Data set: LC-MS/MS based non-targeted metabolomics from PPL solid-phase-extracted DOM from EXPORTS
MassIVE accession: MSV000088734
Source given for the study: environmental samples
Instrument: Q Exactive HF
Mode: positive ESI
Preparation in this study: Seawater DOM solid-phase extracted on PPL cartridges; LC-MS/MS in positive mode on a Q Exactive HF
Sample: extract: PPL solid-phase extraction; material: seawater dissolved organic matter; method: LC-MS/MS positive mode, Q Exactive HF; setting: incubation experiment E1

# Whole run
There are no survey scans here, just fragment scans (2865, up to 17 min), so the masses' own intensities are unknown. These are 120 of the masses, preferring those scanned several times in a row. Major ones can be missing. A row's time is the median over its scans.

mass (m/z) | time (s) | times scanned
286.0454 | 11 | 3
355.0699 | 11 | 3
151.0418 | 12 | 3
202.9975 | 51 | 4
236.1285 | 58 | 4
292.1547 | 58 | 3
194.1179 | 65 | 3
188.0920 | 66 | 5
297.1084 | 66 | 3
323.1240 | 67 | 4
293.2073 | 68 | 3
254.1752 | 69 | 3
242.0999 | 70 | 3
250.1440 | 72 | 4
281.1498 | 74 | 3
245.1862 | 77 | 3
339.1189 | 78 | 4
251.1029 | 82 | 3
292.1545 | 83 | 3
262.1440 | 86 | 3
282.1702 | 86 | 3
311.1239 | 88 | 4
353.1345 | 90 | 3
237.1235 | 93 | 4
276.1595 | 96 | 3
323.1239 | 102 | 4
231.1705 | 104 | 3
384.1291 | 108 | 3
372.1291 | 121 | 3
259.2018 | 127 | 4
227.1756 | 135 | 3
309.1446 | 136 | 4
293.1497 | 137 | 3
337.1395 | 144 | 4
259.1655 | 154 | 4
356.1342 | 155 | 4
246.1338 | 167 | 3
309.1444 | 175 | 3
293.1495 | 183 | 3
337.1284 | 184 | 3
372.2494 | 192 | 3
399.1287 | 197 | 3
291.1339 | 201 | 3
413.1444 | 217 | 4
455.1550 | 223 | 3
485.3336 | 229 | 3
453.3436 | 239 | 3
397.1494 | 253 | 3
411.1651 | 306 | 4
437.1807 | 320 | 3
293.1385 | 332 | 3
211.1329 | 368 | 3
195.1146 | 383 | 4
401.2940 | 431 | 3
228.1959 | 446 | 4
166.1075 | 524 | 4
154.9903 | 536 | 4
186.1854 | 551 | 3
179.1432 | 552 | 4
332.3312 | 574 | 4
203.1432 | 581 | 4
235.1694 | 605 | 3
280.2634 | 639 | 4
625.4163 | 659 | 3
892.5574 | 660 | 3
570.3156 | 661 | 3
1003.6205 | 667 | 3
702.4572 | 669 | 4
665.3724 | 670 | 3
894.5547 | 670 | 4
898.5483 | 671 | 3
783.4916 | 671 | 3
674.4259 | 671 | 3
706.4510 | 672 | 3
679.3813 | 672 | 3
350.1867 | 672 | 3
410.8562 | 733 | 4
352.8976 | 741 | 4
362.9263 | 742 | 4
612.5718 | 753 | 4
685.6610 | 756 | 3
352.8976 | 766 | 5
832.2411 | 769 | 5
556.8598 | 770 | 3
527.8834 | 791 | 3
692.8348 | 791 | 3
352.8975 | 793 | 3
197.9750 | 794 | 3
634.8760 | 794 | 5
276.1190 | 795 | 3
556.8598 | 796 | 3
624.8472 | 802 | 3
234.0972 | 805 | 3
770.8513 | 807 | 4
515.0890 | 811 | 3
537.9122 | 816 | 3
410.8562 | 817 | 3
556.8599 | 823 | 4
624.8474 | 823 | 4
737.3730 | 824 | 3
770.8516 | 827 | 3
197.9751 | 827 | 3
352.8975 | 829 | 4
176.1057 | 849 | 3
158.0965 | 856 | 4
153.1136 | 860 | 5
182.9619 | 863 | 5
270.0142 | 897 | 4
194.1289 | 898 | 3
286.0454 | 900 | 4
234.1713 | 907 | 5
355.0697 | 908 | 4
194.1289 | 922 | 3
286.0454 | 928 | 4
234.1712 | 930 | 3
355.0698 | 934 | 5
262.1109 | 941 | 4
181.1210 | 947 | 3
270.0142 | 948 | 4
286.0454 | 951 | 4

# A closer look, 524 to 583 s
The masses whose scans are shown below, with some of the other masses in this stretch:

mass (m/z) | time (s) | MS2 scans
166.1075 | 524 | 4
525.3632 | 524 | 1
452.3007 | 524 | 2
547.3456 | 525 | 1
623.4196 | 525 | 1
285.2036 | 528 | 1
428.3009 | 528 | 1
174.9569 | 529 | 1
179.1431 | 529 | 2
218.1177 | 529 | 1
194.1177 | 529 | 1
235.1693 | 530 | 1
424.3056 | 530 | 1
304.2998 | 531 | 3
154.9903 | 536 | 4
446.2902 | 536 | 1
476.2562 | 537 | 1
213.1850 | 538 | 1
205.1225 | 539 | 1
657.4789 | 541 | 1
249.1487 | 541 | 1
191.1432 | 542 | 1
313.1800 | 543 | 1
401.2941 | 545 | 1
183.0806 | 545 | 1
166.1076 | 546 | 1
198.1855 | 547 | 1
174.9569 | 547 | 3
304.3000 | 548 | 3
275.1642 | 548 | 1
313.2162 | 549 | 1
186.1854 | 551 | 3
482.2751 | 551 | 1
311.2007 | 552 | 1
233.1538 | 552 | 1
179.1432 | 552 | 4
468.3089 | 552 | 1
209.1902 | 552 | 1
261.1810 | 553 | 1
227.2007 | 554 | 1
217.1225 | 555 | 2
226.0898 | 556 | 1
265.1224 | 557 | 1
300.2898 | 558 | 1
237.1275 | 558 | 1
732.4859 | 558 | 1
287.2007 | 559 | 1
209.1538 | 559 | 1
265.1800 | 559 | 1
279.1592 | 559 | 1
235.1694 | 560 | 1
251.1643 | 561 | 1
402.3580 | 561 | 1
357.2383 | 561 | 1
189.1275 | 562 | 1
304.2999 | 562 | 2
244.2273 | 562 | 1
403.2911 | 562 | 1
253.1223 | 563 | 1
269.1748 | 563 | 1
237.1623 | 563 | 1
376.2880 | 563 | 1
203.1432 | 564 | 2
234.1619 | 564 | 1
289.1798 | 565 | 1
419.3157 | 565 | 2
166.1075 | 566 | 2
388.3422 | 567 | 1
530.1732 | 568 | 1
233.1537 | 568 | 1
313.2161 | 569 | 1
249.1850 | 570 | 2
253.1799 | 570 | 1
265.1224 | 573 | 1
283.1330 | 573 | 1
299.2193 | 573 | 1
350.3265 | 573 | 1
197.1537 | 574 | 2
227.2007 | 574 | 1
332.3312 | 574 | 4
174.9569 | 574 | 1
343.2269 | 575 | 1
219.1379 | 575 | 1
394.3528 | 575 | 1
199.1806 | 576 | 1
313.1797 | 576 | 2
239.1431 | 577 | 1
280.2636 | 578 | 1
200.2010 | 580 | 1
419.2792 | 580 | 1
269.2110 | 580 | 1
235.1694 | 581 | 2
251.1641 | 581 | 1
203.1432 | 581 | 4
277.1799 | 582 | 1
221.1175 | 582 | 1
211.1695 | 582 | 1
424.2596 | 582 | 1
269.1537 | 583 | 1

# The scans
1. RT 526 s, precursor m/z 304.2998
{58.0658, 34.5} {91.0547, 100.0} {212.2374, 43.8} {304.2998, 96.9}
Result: [M]+ of C21H38N: Benzododecinium, CCCCCCCCCCCC[N+](C)(C)Cc1ccccc1, or an isomer much like it. Confidence 0.97. Class: Benzene and substituted derivatives.
Peak assignments:
- 304.2998 = precursor
- 212.2374 = C14H30N+ (C7H8 lost)
- 91.0547 = C7H7+
- 58.0658 = C3H8N+

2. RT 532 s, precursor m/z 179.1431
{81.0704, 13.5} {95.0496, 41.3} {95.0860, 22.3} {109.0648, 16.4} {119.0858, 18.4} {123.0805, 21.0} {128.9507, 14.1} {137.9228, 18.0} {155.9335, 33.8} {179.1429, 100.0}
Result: Composition C12H19O+; not identified further. Confidence 1.00.
Peak assignments:
- 179.1429 = precursor
- 123.0805 = C8H11O+ (C4H8 lost)
- 119.0858 = C9H11+ (C3H8O lost)
- 109.0648 = C7H9O+ (C5H10 lost)
- 95.0860 = C7H11+ (C5H8O lost)
- 95.0496 = C6H7O+ (C6H12 lost)
- 81.0704 = C6H9+ (C6H10O lost)

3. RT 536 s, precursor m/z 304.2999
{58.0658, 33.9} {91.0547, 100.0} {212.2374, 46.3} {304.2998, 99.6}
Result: [M]+ of C21H38N: Benzododecinium, CCCCCCCCCCCC[N+](C)(C)Cc1ccccc1, or an isomer much like it. Confidence 0.97. Class: Benzene and substituted derivatives.
Peak assignments:
- 304.2998 = precursor
- 212.2374 = C14H30N+ (C7H8 lost)
- 91.0547 = C7H7+
- 58.0658 = C3H8N+

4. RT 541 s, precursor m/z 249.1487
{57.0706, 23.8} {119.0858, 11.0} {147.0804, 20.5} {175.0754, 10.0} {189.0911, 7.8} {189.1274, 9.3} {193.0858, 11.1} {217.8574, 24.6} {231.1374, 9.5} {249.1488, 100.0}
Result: Ion C15H21O3+, likely [M+H]+ of C15H20O3; structure open. Confidence 0.84.
Candidates for C15H20O3 [M+H]+, with the chance of each:
- Terrecyclic Acid, C=C1C(=O)CC2C3CCC(C(=O)O)C12CC3(C)C (0.27)
- not listed (0.73)
Peak assignments:
- 249.1488 = precursor
- 193.0858 = C11H13O3+ (C4H8 lost)
- 189.1274 = C13H17O+ (C2H4O2 lost)
- 189.0911 = C12H13O2+ (C3H8O lost)
- 175.0754 = C11H11O2+ (C4H10O lost)
- 147.0804 = C10H11O+
- 119.0858 = C9H11+
- 57.0706 = C4H9+

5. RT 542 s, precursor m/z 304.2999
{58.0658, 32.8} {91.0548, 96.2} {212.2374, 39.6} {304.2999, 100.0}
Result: [M]+ of C21H38N: Benzododecinium, CCCCCCCCCCCC[N+](C)(C)Cc1ccccc1, or an isomer much like it. Confidence 0.97. Class: Benzene and substituted derivatives.
Peak assignments:
- 304.2999 = precursor
- 212.2374 = C14H30N+ (C7H8 lost)
- 91.0548 = C7H7+
- 58.0658 = C3H8N+

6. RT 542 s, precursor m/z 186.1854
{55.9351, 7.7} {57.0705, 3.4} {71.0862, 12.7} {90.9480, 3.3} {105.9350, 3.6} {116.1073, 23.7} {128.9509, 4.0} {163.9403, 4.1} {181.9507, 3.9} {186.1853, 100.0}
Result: Ion C11H24NO+, likely [M+H]+ of C11H23NO; structure open. Confidence 0.98.
Candidates for C11H23NO [M+H]+, with the chance of each:
- 3-methyl-N-(2-methylbutyl)pentanamide, CCC(C)CNC(=O)CC(C)CC (0.16)
- CCC(C)CNC(=O)C(C)C(C)C (in silico) (0.15)
- N-[(2S)-2-methylbutyl]hexanamide, CCCCCC(=O)NCC(C)CC (0.04)
- not listed (0.65)
Peak assignments:
- 186.1853 = precursor
- 116.1073 = C6H14NO+ (C5H10 lost)
- 71.0862 = C5H11+
- 57.0705 = C4H9+

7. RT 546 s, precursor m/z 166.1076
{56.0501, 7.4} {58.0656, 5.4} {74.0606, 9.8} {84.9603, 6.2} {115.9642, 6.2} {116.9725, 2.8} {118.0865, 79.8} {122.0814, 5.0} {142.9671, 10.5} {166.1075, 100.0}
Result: Composition C6H16NO4+; not identified further. Confidence 0.93.
Candidates for C6H15NO4 [M+H]+, with the chance of each:
- 2-hydroxy-N,N-bis(2-hydroxyethyl)ethanamine oxide, [O-][N+](CCO)(CCO)CCO (0.48)
- not listed (0.52)
Peak assignments:
- 166.1075 = precursor
- 122.0814 = C4H12NO3+ (C2H4O lost)
- 118.0865 = C5H12NO2+ (CH4O2 lost)
- 74.0606 = C3H8NO+ (C3H8O3 lost)
- 58.0656 = C3H8N+
- 56.0501 = C3H6N+

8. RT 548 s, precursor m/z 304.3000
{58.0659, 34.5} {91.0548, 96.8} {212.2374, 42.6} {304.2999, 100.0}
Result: [M]+ of C21H38N: Benzododecinium, CCCCCCCCCCCC[N+](C)(C)Cc1ccccc1, or an isomer much like it. Confidence 0.97. Class: Benzene and substituted derivatives.
Peak assignments:
- 304.2999 = precursor
- 212.2374 = C14H30N+ (C7H8 lost)
- 91.0548 = C7H7+
- 58.0659 = C3H8N+

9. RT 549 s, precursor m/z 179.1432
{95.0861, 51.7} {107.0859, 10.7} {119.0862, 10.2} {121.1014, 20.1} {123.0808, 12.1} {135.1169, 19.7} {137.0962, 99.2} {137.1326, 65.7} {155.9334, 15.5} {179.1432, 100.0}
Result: Ion C12H19O+, likely [M+H]+ of C12H18O; structure open. Confidence 0.75.
Peak assignments:
- 179.1432 = precursor
- 137.1326 = C10H17+ (C2H2O lost)
- 137.0962 = C9H13O+ (C3H6 lost)
- 135.1169 = C10H15+ (C2H4O lost)
- 123.0808 = C8H11O+ (C4H8 lost)
- 121.1014 = C9H13+ (C3H6O lost)
- 119.0862 = C9H11+ (C3H8O lost)
- 107.0859 = C8H11+ (C4H8O lost)
- 95.0861 = C7H11+ (C5H8O lost)

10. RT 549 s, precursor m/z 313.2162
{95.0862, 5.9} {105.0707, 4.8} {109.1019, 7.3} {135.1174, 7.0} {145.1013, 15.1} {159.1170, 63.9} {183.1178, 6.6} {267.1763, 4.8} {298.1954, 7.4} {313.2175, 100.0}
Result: Composition C21H29O2+; not identified further. Confidence 1.00.
Peak assignments:
- 313.2175 = precursor
- 183.1178 = C14H15+
- 159.1170 = C12H15+
- 145.1013 = C11H13+
- 135.1174 = C10H15+
- 109.1019 = C8H13+
- 105.0707 = C8H9+
- 95.0862 = C7H11+

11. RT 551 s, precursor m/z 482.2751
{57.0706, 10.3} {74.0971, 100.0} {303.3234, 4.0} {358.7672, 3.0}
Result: Formula candidates: C25H40NO8+ 0.52. By mass alone: 74.0971 C4H12N+, 57.0706 C4H9+.

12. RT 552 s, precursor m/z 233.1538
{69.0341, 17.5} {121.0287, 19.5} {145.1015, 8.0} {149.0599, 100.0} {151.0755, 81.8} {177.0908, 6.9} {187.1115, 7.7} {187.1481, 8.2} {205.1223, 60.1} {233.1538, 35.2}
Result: Composition C15H21O2+; not identified further. Confidence 1.00.
Peak assignments:
- 233.1538 = precursor
- 205.1223 = C13H17O2+ (C2H4 lost)
- 187.1481 = C14H19+ (CH2O2 lost)
- 187.1115 = C13H15O+ (C2H6O lost)
- 177.0908 = C11H13O2+ (C4H8 lost)
- 151.0755 = C9H11O2+ (C6H10 lost)
- 149.0599 = C9H9O2+ (C6H12 lost)
- 145.1015 = C11H13+ (C4H8O2 lost)
- 121.0287 = C7H5O2+
- 69.0341 = C4H5O+

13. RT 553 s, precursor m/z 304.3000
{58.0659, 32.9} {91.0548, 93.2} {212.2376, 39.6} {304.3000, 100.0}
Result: [M]+ of C21H38N: Benzododecinium, CCCCCCCCCCCC[N+](C)(C)Cc1ccccc1, or an isomer much like it. Confidence 0.97. Class: Benzene and substituted derivatives.
Peak assignments:
- 304.3000 = precursor
- 212.2376 = C14H30N+ (C7H8 lost)
- 91.0548 = C7H7+
- 58.0659 = C3H8N+

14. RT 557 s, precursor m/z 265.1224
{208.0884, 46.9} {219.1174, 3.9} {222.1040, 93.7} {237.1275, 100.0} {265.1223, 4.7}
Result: Composition C18H17O2+; not identified further. Confidence 0.99.
Peak assignments:
- 265.1223 = precursor
- 237.1275 = C17H17O+ (CO lost)
- 222.1040 = C16H14O+•
- 208.0884 = C15H12O+•

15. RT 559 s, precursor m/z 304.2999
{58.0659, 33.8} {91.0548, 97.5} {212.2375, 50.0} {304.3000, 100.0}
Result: [M]+ of C21H38N: Benzododecinium, CCCCCCCCCCCC[N+](C)(C)Cc1ccccc1, or an isomer much like it. Confidence 0.97. Class: Benzene and substituted derivatives.
Peak assignments:
- 304.3000 = precursor
- 212.2375 = C14H30N+ (C7H8 lost)
- 91.0548 = C7H7+
- 58.0659 = C3H8N+

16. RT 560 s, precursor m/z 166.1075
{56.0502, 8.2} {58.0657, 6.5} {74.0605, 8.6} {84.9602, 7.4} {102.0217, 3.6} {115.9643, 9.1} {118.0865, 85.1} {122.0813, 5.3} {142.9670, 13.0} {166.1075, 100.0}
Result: Composition C6H16NO4+; not identified further. Confidence 0.93.
Candidates for C6H15NO4 [M+H]+, with the chance of each:
- 2-hydroxy-N,N-bis(2-hydroxyethyl)ethanamine oxide, [O-][N+](CCO)(CCO)CCO (0.48)
- not listed (0.52)
Peak assignments:
- 166.1075 = precursor
- 122.0813 = C4H12NO3+ (C2H4O lost)
- 118.0865 = C5H12NO2+ (CH4O2 lost)
- 74.0605 = C3H8NO+ (C3H8O3 lost)
- 58.0657 = C3H8N+
- 56.0502 = C3H6N+

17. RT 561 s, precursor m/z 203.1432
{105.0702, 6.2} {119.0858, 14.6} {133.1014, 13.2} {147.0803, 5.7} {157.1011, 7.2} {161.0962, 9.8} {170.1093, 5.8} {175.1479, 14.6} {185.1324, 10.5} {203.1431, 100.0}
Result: Composition C14H19O+; not identified further. Confidence 1.00.
Peak assignments:
- 203.1431 = precursor
- 185.1324 = C14H17+ (H2O lost)
- 175.1479 = C13H19+ (CO lost)
- 170.1093 = C13H14+•
- 161.0962 = C11H13O+ (C3H6 lost)
- 157.1011 = C12H13+ (C2H6O lost)
- 147.0803 = C10H11O+ (C4H8 lost)
- 133.1014 = C10H13+ (C4H6O lost)
- 119.0858 = C9H11+ (C5H8O lost)
- 105.0702 = C8H9+ (C6H10O lost)

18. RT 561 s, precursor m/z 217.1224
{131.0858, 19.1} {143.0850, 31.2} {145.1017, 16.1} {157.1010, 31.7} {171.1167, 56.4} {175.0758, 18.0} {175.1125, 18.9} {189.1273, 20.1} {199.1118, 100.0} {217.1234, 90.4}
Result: Composition C14H17O2+; not identified further. Confidence 1.00.
Peak assignments:
- 217.1234 = precursor
- 199.1118 = C14H15O+ (H2O lost)
- 189.1273 = C13H17O+ (CO lost)
- 175.1125 = C12H15O+ (C2H2O lost)
- 175.0758 = C11H11O2+ (C3H6 lost)
- 171.1167 = C13H15+ (CH2O2 lost)
- 157.1010 = C12H13+ (C2H4O2 lost)
- 145.1017 = C11H13+ (C3H4O2 lost)
- 131.0858 = C10H11+ (C4H6O2 lost)

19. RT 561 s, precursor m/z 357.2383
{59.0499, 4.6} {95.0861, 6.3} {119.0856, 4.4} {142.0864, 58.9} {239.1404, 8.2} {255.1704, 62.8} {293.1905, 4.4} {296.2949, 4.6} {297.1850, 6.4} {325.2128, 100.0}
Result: Ion C18H33N2O5+, likely [M+H]+ of C18H32N2O5; structure open. Confidence 0.72.
Peak assignments:
- 325.2128 = C17H29N2O4+ (CH4O lost)
- 255.1704 = C13H23N2O3+
- 239.1404 = C12H19N2O3+
- 142.0864 = C7H12NO2+
- 119.0856 = C9H11+
- 95.0861 = C7H11+
- 59.0499 = C3H7O+

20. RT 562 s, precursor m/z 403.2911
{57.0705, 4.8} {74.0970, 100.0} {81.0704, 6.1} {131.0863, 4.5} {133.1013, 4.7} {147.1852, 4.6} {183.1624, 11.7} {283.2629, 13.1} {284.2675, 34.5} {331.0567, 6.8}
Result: By mass alone: 81.0704 C6H9+, 74.0970 C4H12N+.

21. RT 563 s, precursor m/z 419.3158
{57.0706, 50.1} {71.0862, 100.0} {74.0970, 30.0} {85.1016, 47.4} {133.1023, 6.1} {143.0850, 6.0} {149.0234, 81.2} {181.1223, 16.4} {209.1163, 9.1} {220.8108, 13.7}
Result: Ion C26H43O4+, likely [M+H]+ of C26H42O4; structure open. Confidence 0.94. Class: Benzene and substituted derivatives.
Peak assignments:
- 181.1223 = C11H17O2+
- 149.0234 = C8H5O3+
- 143.0850 = C11H11+
- 133.1023 = C10H13+
- 85.1016 = C6H13+
- 71.0862 = C5H11+
- 57.0706 = C4H9+

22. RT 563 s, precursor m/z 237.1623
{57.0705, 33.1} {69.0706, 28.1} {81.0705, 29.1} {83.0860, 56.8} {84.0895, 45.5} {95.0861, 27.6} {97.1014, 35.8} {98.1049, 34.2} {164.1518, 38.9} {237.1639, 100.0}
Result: By mass alone: 97.1014 C7H13+, 95.0861 C7H11+, 83.0860 C6H11+, 81.0705 C6H9+, 69.0706 C5H9+, 57.0705 C4H9+.

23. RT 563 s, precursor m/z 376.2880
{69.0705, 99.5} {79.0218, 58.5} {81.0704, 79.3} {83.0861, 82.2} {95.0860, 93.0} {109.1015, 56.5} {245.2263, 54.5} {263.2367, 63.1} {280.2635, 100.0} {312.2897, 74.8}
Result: By mass alone: 109.1015 C8H13+, 95.0860 C7H11+, 83.0861 C6H11+, 81.0704 C6H9+, 69.0705 C5H9+.

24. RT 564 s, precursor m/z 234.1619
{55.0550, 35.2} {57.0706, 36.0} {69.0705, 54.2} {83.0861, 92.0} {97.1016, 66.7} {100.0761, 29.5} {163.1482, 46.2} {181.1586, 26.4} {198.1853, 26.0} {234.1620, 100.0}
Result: Best ion formula, uncertain: C12H25ClNO+. Confidence 0.54.
Candidates for C12H24ClNO [M+H]+, with the chance of each:
- 12-chlorododecanamide, NC(=O)CCCCCCCCCCCCl (0.37)
- not listed (0.63)
Peak assignments:
- 234.1620 = precursor
- 198.1853 = C12H24NO+ (HCl lost)
- 100.0761 = C5H10NO+
- 97.1016 = C7H13+
- 83.0861 = C6H11+
- 69.0705 = C5H9+
- 57.0706 = C4H9+
- 55.0550 = C4H7+

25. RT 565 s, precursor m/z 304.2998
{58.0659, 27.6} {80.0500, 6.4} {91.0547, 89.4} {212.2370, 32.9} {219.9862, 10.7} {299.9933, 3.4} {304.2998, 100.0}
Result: [M]+ of C21H38N: Benzododecinium, CCCCCCCCCCCC[N+](C)(C)Cc1ccccc1, or an isomer much like it. Confidence 0.96. Class: Benzene and substituted derivatives.
Peak assignments:
- 304.2998 = precursor
- 212.2370 = C14H30N+ (C7H8 lost)
- 91.0547 = C7H7+
- 80.0500 = C5H6N+
- 58.0659 = C3H8N+

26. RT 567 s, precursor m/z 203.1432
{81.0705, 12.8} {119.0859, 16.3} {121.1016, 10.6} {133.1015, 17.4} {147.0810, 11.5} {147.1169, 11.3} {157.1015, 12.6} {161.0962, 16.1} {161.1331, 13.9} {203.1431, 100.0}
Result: Composition C14H19O+; not identified further. Confidence 1.00.
Peak assignments:
- 203.1431 = precursor
- 161.1331 = C12H17+ (C2H2O lost)
- 161.0962 = C11H13O+ (C3H6 lost)
- 157.1015 = C12H13+ (C2H6O lost)
- 147.1169 = C11H15+ (C3H4O lost)
- 147.0810 = C10H11O+ (C4H8 lost)
- 133.1015 = C10H13+ (C4H6O lost)
- 121.1016 = C9H13+ (C5H6O lost)
- 119.0859 = C9H11+ (C5H8O lost)
- 81.0705 = C6H9+

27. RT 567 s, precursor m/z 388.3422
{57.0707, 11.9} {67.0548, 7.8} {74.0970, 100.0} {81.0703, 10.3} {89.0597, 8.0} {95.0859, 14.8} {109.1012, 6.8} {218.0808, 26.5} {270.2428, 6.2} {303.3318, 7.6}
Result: Best ion formula, uncertain: C22H46NO4+. Confidence 0.68.
Peak assignments:
- 270.2428 = C16H32NO2+
- 109.1012 = C8H13+
- 95.0859 = C7H11+
- 81.0703 = C6H9+
- 74.0970 = C4H12N+
- 67.0548 = C5H7+
- 57.0707 = C4H9+

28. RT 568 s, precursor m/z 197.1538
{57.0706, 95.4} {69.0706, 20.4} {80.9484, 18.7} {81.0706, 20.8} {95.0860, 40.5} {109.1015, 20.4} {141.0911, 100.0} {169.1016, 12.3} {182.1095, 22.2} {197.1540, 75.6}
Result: Ion C12H21O2+, likely [M+H]+ of C12H20O2; structure open. Confidence 0.90.
Candidates for C12H20O2 [M+H]+, with the chance of each:
- 3,4,5-Trimethyl-5-pentyl-5H-furan-2-one, CCCCCC1(C)OC(=O)C(C)=C1C (0.04)
- 5-(2,2-dimethylpropyl)-2,2,4-trimethylfuran-3-one, CC1=C(CC(C)(C)C)OC(C)(C)C1=O (0.04)
- 2,4-ditert-butyl-2H-furan-5-one, CC(C)(C)C1=CC(C(C)(C)C)OC1=O (0.03)
- 2,3-ditert-butyl-2H-furan-5-one, CC(C)(C)C1=CC(=O)OC1C(C)(C)C (0.03)
- not listed (0.86)
Peak assignments:
- 197.1540 = precursor
- 141.0911 = C8H13O2+ (C4H8 lost)
- 109.1015 = C8H13+ (C4H8O2 lost)
- 95.0860 = C7H11+
- 81.0706 = C6H9+
- 69.0706 = C5H9+
- 57.0706 = C4H9+

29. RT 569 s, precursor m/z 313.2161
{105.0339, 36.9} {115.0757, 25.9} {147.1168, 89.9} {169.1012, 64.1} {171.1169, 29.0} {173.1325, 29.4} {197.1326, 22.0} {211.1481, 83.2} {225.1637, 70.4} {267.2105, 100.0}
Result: Composition C21H29O2+; not identified further. Confidence 1.00. Class: Prenol lipids.
Peak assignments:
- 225.1637 = C17H21+ (C4H8O2 lost)
- 211.1481 = C16H19+
- 197.1326 = C15H17+
- 173.1325 = C13H17+
- 171.1169 = C13H15+
- 169.1012 = C13H13+
- 147.1168 = C11H15+
- 115.0757 = C6H11O2+
- 105.0339 = C7H5O+

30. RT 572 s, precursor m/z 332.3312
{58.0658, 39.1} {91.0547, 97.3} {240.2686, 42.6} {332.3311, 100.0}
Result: [M]+ of C23H42N: Benzyl-dimethyl-tetradecylammonium, CCCCCCCCCCCCCC[N+](C)(C)Cc1ccccc1, or an isomer much like it. Confidence 0.97. Class: Benzene and substituted derivatives.
Peak assignments:
- 332.3311 = precursor
- 240.2686 = C16H34N+ (C7H8 lost)
- 91.0547 = C7H7+
- 58.0658 = C3H8N+

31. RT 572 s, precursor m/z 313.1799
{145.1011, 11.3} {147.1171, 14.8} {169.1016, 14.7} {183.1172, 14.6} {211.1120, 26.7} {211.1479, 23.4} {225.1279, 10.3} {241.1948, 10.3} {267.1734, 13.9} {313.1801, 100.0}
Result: Composition C20H25O3+; not identified further. Confidence 1.00.
Peak assignments:
- 313.1801 = precursor
- 225.1279 = C16H17O+ (C4H8O2 lost)
- 211.1479 = C16H19+
- 211.1120 = C15H15O+
- 183.1172 = C14H15+
- 169.1016 = C13H13+
- 147.1171 = C11H15+
- 145.1011 = C11H13+

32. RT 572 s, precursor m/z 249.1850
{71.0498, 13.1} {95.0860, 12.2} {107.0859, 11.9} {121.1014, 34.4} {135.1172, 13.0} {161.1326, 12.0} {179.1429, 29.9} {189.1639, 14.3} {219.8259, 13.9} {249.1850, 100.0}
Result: Composition C16H25O2+; not identified further. Confidence 0.99.
Peak assignments:
- 249.1850 = precursor
- 189.1639 = C14H21+ (C2H4O2 lost)
- 179.1429 = C12H19O+ (C4H6O lost)
- 161.1326 = C12H17+ (C4H8O2 lost)
- 135.1172 = C10H15+
- 121.1014 = C9H13+
- 107.0859 = C8H11+
- 95.0860 = C7H11+
- 71.0498 = C4H7O+

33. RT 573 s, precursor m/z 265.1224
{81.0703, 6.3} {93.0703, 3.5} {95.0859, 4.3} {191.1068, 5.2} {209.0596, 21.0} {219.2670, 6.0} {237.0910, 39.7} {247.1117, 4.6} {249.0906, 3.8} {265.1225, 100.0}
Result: Ion C18H17O2+, likely [M+H]+ of C18H16O2; structure open. Confidence 0.81.
Candidates for C18H16O2 [M+H]+, with the chance of each:
- 1,2-diethylanthracene-9,10-dione, CCc1ccc2c(c1CC)C(=O)c1ccccc1C2=O (0.06)
- 1,3-diethylanthracene-9,10-dione, CCc1cc(CC)c2c(c1)C(=O)c1ccccc1C2=O (0.04)
- 2,3-diethylanthracene-9,10-dione, CCc1cc2c(cc1CC)C(=O)c1ccccc1C2=O (0.04)
- not listed (0.86)
Peak assignments:
- 265.1225 = precursor
- 247.1117 = C18H15O+ (H2O lost)
- 237.0910 = C16H13O2+ (C2H4 lost)
- 209.0596 = C14H9O2+ (C4H8 lost)
- 95.0859 = C7H11+
- 93.0703 = C7H9+
- 81.0703 = C6H9+

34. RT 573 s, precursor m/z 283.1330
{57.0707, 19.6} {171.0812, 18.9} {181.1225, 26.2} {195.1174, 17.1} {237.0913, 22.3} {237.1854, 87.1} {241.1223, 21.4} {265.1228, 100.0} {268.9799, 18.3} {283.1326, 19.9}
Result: Ion C18H19O3+, likely [M+H]+ of C18H18O3; structure open. Confidence 0.86.
Peak assignments:
- 283.1326 = precursor
- 265.1228 = C18H17O2+ (H2O lost)
- 241.1223 = C16H17O2+ (C2H2O lost)
- 237.0913 = C16H13O2+ (C2H6O lost)
- 195.1174 = C15H15+ (C3H4O3 lost)
- 171.0812 = C12H11O+
- 57.0707 = C4H9+

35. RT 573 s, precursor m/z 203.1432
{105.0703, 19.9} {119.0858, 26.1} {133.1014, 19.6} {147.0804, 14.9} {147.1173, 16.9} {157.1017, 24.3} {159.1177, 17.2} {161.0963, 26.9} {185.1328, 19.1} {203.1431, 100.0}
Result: Composition C14H19O+; not identified further. Confidence 1.00.
Peak assignments:
- 203.1431 = precursor
- 185.1328 = C14H17+ (H2O lost)
- 161.0963 = C11H13O+ (C3H6 lost)
- 159.1177 = C12H15+ (C2H4O lost)
- 157.1017 = C12H13+ (C2H6O lost)
- 147.1173 = C11H15+ (C3H4O lost)
- 147.0804 = C10H11O+ (C4H8 lost)
- 133.1014 = C10H13+ (C4H6O lost)
- 119.0858 = C9H11+ (C5H8O lost)
- 105.0703 = C8H9+ (C6H10O lost)

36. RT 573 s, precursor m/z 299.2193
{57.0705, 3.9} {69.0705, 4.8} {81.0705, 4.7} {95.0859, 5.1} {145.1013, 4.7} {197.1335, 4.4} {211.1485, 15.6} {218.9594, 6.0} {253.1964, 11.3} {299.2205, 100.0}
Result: Composition C15H32NaO4+; not identified further. This ion alone may not settle the call.

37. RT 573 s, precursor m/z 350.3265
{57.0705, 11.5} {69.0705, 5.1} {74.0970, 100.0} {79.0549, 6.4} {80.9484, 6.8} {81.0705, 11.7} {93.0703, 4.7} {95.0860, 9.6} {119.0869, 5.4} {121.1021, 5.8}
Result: Best ion formula, uncertain: C19H44NO4+. The call may need more than this one scan. Confidence 0.70.
Peak assignments:
- 121.1021 = C9H13+
- 119.0869 = C9H11+
- 95.0860 = C7H11+
- 93.0703 = C7H9+
- 81.0705 = C6H9+
- 79.0549 = C6H7+
- 69.0705 = C5H9+
- 57.0705 = C4H9+

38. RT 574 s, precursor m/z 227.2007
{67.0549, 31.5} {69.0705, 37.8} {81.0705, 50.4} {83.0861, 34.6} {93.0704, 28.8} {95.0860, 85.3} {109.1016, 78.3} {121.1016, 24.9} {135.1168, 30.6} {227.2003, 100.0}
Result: Ion C14H27O2+, likely [M+H]+ of C14H26O2; structure open. Confidence 0.89.
Candidates for C14H26O2 [M+H]+, with the chance of each:
- oxacyclopentadecan-8-one, O=C1CCCCCCCOCCCCCC1 (0.06)
- 14-hydroxytetradec-9-en-2-one, CC(=O)CCCCCCC=CCCCCO (0.05)
- tetradeca-5,9-diene-1,14-diol, OCCCCC=CCCC=CCCCCO (0.04)
- not listed (0.85)
Peak assignments:
- 227.2003 = precursor
- 121.1016 = C9H13+
- 109.1016 = C8H13+
- 95.0860 = C7H11+
- 93.0704 = C7H9+
- 83.0861 = C6H11+
- 81.0705 = C6H9+
- 69.0705 = C5H9+
- 67.0549 = C5H7+

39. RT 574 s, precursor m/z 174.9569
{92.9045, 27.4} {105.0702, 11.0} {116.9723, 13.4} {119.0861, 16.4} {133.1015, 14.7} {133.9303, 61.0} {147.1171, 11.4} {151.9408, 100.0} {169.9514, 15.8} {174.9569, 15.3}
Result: Reads as inorganic or metal-containing ion. Confidence 0.80.

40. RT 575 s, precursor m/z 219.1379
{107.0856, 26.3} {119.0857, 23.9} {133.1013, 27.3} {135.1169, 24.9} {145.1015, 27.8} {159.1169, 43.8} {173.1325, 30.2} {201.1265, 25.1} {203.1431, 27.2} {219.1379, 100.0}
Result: Composition C14H19O2+; not identified further. Confidence 0.99.
Peak assignments:
- 219.1379 = precursor
- 173.1325 = C13H17+ (CH2O2 lost)
- 159.1169 = C12H15+ (C2H4O2 lost)
- 145.1015 = C11H13+ (C3H6O2 lost)
- 135.1169 = C10H15+ (C4H4O2 lost)
- 133.1013 = C10H13+ (C4H6O2 lost)
- 119.0857 = C9H11+
- 107.0856 = C8H11+

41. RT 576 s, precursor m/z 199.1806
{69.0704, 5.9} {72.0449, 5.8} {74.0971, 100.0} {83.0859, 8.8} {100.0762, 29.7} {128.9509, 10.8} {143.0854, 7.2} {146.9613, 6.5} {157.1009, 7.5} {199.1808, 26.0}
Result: Ion C11H23N2O+, likely [M+H]+ of C11H22N2O; structure open. Confidence 0.94. Class: Organic carbonic acids and derivatives.
Candidates for C11H22N2O [M+H]+, with the chance of each:
- 3-cyclohexyl-1,1-diethylurea, CCN(CC)C(=O)NC1CCCCC1 (0.26)
- not listed (0.74)
Peak assignments:
- 199.1808 = precursor
- 100.0762 = C5H10NO+ (C6H13N lost)
- 83.0859 = C6H11+
- 74.0971 = C4H12N+
- 72.0449 = C3H6NO+
- 69.0704 = C5H9+

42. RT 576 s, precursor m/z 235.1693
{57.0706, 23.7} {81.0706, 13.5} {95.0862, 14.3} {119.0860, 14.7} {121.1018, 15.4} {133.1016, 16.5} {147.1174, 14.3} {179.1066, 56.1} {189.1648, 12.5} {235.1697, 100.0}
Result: Composition C15H23O2+; not identified further. Confidence 1.00.
Peak assignments:
- 235.1697 = precursor
- 189.1648 = C14H21+ (CH2O2 lost)
- 179.1066 = C11H15O2+ (C4H8 lost)
- 147.1174 = C11H15+ (C4H8O2 lost)
- 133.1016 = C10H13+
- 121.1018 = C9H13+
- 119.0860 = C9H11+
- 95.0862 = C7H11+
- 81.0706 = C6H9+
- 57.0706 = C4H9+

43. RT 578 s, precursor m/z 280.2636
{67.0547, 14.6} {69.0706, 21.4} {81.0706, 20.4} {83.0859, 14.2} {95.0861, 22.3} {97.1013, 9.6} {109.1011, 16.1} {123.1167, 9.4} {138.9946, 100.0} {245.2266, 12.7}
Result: Composition C18H34NO+; not identified further. Confidence 0.99.
Peak assignments:
- 245.2266 = C18H29+ (H2O + NH3 lost)
- 123.1167 = C9H15+
- 109.1011 = C8H13+
- 97.1013 = C7H13+
- 95.0861 = C7H11+
- 83.0859 = C6H11+
- 81.0706 = C6H9+
- 69.0706 = C5H9+
- 67.0547 = C5H7+

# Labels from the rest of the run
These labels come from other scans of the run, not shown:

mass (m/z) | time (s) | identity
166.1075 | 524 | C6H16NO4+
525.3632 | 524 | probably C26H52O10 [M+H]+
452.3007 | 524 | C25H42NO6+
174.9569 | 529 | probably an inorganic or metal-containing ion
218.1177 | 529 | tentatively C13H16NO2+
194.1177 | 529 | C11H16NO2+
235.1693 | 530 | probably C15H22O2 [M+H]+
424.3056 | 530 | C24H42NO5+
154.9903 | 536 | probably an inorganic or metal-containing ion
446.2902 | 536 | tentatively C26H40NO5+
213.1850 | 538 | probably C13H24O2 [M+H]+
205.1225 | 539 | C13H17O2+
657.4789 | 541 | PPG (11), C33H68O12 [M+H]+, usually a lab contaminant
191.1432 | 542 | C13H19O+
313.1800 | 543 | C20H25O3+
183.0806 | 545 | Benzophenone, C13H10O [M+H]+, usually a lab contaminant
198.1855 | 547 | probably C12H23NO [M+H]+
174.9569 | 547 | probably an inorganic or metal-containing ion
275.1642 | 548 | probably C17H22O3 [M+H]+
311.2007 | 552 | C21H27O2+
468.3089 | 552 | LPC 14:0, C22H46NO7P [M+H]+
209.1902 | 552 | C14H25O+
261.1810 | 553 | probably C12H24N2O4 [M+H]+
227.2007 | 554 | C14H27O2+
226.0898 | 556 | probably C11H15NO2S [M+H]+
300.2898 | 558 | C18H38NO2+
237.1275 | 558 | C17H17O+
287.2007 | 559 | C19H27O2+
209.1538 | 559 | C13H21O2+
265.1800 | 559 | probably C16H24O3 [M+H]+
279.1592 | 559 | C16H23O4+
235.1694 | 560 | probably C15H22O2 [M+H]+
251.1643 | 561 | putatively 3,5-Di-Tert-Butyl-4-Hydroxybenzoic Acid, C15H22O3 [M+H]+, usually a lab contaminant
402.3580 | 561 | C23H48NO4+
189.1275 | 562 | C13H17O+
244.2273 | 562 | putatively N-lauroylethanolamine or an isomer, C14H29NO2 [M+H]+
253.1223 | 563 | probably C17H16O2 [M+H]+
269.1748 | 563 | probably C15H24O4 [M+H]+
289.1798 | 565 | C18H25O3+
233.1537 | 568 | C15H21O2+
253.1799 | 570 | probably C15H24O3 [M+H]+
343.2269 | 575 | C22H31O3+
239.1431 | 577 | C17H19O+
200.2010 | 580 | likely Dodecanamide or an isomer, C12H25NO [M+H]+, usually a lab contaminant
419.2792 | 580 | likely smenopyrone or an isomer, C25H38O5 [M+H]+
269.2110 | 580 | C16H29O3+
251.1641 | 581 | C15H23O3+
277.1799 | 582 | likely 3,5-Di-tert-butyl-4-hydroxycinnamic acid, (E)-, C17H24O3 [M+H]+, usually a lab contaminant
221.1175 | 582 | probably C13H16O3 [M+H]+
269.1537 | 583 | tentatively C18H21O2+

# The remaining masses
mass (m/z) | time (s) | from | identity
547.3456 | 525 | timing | probably [M+Na]+ of the molecule that gives 525.3632 (C26H52O10)
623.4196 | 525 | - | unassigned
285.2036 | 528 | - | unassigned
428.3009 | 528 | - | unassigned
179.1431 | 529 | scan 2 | C12H19O+
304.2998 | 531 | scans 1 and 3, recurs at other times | Benzododecinium or an isomer, C21H38N [M]+, usually a lab contaminant (perhaps background, or a peak's tail)
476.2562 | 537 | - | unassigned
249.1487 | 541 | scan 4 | probably C15H20O3 [M+H]+
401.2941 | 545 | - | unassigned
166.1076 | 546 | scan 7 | C6H16NO4+
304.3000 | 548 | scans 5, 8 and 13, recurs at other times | Benzododecinium or an isomer, C21H38N [M]+, usually a lab contaminant (perhaps background, or a peak's tail)
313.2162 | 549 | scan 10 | C21H29O2+
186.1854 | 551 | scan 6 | probably C11H23NO [M+H]+
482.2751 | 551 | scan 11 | unassigned
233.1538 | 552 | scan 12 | C15H21O2+
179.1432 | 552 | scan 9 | probably C12H18O [M+H]+
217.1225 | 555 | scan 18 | C14H17O2+
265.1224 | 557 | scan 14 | C18H17O2+
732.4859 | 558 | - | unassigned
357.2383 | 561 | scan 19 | probably C18H32N2O5 [M+H]+
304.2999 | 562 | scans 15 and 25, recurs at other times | Benzododecinium or an isomer, C21H38N [M]+, usually a lab contaminant (perhaps background, or a peak's tail)
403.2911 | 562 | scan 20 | unassigned
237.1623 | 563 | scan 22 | unassigned
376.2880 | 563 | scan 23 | unassigned
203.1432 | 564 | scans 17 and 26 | C14H19O+
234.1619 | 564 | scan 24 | tentatively C12H25ClNO+
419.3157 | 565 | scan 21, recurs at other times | probably C26H42O4 [M+H]+ (perhaps background, or a peak's tail)
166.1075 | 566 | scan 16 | C6H16NO4+
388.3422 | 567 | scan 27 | tentatively C22H46NO4+
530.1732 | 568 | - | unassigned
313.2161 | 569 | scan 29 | C21H29O2+
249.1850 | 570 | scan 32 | C16H25O2+
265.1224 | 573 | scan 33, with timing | probably [M+H-H2O]+ of the molecule that gives 283.1330 (C18H18O3)
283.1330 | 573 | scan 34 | probably C18H18O3 [M+H]+
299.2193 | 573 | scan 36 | probably C15H32NaO4+
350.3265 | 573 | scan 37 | tentatively C19H44NO4+
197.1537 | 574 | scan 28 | probably C12H20O2 [M+H]+
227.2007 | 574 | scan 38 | probably C14H26O2 [M+H]+
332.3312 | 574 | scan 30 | Benzyl-dimethyl-tetradecylammonium or an isomer, C23H42N [M]+, usually a lab contaminant
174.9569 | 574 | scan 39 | probably an inorganic or metal-containing ion
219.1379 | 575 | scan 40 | C14H19O2+
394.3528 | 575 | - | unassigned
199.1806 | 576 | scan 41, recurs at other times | probably C11H22N2O [M+H]+ (perhaps background, or a peak's tail)
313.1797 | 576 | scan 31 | C20H25O3+
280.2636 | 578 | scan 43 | C18H34NO+
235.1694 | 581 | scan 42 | C15H23O2+
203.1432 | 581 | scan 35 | C14H19O+
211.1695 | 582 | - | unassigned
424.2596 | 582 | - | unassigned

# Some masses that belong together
- At 524 s, 2 masses probably come from one molecule, C26H52O10: 525.3632 [M+H]+ and 547.3456 [M+Na]+.
- At 573 s, 2 masses probably come from one molecule, C18H18O3: 283.1330 [M+H]+ and 265.1224 [M+H-H2O]+.